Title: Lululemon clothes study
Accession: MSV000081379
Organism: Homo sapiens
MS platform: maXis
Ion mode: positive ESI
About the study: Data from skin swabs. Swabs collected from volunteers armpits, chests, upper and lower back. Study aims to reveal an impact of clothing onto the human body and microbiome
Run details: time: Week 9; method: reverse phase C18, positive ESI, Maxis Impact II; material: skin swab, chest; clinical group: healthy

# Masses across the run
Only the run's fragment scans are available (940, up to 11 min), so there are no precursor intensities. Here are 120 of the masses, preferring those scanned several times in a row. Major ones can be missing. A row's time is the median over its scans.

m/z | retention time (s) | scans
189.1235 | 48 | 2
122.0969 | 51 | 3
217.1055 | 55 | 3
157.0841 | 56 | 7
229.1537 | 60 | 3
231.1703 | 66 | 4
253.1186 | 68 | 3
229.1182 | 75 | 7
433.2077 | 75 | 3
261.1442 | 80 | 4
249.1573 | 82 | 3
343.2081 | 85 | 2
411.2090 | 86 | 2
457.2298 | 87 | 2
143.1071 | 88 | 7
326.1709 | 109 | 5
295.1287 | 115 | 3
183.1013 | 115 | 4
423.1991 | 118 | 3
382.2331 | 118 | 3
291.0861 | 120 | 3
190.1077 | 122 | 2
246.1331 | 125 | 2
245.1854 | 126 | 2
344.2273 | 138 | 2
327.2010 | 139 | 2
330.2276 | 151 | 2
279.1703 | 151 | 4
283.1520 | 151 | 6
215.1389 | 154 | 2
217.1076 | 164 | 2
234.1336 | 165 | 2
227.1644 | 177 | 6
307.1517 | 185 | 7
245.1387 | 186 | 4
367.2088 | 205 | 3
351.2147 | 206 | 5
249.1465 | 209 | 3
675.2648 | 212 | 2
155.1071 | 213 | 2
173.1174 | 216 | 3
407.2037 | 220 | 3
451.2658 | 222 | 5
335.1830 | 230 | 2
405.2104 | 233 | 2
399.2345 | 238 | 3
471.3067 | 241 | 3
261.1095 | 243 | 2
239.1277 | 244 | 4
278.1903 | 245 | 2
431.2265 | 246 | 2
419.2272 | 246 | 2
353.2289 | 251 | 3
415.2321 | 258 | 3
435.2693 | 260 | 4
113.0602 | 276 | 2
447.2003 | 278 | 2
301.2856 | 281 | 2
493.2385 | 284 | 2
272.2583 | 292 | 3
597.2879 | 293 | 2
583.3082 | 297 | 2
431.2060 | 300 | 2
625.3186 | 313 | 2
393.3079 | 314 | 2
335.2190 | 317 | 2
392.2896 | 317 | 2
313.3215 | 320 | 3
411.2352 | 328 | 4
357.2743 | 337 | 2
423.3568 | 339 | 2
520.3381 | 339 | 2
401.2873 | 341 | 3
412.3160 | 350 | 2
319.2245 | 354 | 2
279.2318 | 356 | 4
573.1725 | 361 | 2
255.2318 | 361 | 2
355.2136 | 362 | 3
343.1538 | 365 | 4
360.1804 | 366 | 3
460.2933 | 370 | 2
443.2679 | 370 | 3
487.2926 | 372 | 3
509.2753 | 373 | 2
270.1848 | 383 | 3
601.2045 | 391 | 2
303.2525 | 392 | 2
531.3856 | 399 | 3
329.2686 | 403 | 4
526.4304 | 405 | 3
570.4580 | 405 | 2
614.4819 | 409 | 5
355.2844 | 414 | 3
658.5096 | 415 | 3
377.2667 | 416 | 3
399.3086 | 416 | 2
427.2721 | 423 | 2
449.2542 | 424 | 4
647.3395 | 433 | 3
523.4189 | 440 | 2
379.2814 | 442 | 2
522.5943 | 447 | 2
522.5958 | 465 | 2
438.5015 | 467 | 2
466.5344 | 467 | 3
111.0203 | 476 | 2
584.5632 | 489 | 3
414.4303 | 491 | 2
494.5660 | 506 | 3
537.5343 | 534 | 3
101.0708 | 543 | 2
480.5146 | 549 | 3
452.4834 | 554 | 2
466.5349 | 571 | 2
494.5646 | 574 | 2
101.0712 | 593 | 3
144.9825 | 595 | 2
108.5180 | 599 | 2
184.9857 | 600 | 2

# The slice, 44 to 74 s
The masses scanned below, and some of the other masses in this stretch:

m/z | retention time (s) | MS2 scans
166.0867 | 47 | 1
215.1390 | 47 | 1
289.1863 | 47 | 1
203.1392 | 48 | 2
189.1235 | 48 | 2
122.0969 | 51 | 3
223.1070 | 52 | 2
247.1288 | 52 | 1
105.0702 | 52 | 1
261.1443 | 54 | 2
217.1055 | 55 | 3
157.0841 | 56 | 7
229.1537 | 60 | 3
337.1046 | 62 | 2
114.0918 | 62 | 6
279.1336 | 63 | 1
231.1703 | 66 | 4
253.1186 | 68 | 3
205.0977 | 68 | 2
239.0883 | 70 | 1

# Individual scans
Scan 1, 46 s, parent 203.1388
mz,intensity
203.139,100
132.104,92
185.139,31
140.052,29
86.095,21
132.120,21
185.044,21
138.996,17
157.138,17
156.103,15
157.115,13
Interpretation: Likely formula C9H18N2O3 ([M+H]+, ion C9H19N2O3+).

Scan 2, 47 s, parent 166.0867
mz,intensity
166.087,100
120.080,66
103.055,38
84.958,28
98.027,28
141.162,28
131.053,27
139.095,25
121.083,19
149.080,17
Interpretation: Likely formula C9H11NO2 ([M+H]+, ion C9H12NO2+).

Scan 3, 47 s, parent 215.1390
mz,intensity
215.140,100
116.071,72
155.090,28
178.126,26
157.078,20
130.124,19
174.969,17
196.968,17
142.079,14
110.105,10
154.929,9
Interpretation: Ion formula probably C10H19N2O3+. This ion alone may not settle the call.

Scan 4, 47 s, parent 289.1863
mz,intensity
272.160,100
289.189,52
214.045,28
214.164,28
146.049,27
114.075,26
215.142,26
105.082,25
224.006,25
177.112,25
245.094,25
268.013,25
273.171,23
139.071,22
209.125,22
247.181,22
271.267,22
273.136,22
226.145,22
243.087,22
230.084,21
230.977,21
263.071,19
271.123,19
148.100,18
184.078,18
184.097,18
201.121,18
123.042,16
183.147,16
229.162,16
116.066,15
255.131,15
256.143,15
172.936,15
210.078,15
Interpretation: Losses from the precursor: NH3 to 272.160. Tentative formulas, best first: C12H25N4O4+, score 0.19. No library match.

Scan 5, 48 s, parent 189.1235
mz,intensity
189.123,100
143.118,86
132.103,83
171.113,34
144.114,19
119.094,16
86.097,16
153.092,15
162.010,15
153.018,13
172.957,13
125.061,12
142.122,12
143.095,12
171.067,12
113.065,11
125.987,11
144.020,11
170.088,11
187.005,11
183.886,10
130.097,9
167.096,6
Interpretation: Likely formula C8H16N2O3 ([M+H]+, ion C8H17N2O3+). Class: Carboxylic acids and derivatives.
Candidates for C8H16N2O3 [M+H]+, with the chance of each:
  Gly-Leu, CC(C)CC(NC(=O)CN)C(=O)O 30%
  Gly-Ile, CCC(C)C(NC(=O)CN)C(=O)O 8%
  H-Gly-NLE-OH, CCCCC(NC(=O)CN)C(=O)O 4%
  none of these 58%
Peak formulas, by exact mass:
  86.097 = C5H12N+
  125.061 = C7H9O2+
  132.103 = C6H14NO2+
  143.118 = C7H15N2O+
  171.113 = C8H15N2O2+
  189.123 = C8H17N2O3+ precursor

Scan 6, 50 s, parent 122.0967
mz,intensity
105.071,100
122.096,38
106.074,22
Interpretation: The ion is C8H12N+. Class: Benzene and substituted derivatives.
Peak formulas, by exact mass:
  105.071 = C8H9+
  122.096 = C8H12N+ precursor

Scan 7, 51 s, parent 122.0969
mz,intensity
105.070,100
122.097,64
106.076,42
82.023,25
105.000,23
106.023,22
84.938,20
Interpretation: The ion is C8H12N+.
Peak formulas, by exact mass:
  105.070 = C8H9+
  122.097 = C8H12N+ precursor

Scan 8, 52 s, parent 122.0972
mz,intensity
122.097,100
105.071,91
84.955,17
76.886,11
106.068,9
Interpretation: The ion is C8H12N+.
Peak formulas, by exact mass:
  105.071 = C8H9+
  122.097 = C8H12N+ precursor

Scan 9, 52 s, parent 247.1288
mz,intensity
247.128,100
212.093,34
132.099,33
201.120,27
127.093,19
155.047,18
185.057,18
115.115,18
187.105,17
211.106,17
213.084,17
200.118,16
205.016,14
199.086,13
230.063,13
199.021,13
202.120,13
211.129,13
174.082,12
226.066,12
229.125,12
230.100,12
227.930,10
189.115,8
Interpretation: Ion formula probably C10H19N2O5+. This scan alone may not settle the call.

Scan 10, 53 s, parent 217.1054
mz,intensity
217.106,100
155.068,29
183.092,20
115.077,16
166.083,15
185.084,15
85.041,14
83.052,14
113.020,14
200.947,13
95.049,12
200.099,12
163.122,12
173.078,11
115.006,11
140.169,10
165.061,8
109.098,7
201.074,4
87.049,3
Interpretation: Ion formula probably C10H17O5+. This scan alone may not settle the call.

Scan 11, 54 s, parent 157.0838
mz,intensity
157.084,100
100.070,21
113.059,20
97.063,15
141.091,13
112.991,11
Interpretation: Ion formula probably C6H14NaO3+. This scan alone may not settle the call.

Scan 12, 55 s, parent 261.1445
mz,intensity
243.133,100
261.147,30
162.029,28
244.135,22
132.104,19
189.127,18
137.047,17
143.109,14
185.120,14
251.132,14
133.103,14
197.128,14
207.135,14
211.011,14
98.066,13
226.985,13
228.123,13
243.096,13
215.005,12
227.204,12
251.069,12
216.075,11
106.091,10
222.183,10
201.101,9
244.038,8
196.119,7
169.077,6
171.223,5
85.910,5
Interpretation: The ion is C11H21N2O5+. This scan alone may not settle the call.

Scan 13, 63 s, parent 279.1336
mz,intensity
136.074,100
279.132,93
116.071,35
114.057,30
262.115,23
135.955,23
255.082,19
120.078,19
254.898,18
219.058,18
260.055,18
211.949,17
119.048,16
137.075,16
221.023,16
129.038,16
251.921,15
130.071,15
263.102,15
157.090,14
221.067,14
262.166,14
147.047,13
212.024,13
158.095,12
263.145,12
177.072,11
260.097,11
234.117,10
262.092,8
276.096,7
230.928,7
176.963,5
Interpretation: Ion formula probably C14H19N2O4+.

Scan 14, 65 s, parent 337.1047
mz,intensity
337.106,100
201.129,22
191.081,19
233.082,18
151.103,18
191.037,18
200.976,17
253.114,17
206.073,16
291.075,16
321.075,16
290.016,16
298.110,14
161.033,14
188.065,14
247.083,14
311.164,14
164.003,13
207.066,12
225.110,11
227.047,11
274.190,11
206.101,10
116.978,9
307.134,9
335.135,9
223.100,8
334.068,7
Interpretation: The ion is C18H18NaO5+. This ion alone may not settle the call.

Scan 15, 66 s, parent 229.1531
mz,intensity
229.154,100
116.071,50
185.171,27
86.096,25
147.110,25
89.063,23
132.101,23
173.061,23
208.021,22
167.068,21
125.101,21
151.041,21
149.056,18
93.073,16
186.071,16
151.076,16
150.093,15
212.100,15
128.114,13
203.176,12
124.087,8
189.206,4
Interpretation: Ion formula probably C11H21N2O3+. This scan alone may not settle the call.

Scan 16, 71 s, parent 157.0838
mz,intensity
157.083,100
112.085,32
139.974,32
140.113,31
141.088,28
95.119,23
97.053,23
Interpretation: Ion formula probably C6H14NaO3+. This scan alone may not settle the call.

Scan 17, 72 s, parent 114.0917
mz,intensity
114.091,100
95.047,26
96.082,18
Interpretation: The ion is C6H12NO+. This scan alone may not settle the call.

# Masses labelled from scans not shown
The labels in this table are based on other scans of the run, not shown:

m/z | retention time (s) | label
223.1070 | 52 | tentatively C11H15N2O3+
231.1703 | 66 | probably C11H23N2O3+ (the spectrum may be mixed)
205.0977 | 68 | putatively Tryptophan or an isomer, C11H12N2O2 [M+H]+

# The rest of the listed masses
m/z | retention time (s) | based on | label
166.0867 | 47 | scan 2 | probably C9H11NO2 [M+H]+
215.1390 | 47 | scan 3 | tentatively C10H19N2O3+
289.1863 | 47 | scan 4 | unlabelled
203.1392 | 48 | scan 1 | probably C9H18N2O3 [M+H]+
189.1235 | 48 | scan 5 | probably C8H16N2O3 [M+H]+
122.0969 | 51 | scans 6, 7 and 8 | C8H12N+
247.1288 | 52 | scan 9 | tentatively C10H19N2O5+
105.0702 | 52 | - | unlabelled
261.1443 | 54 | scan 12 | probably C11H21N2O5+
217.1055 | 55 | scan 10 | tentatively C10H17O5+
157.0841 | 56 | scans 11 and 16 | tentatively C6H14NaO3+
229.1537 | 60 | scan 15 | tentatively C11H21N2O3+
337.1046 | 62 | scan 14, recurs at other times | probably C18H18NaO5+ (perhaps background, or a peak's tail)
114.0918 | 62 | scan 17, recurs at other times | probably C6H12NO+ (perhaps background, or a peak's tail)
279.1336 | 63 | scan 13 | tentatively C14H19N2O4+
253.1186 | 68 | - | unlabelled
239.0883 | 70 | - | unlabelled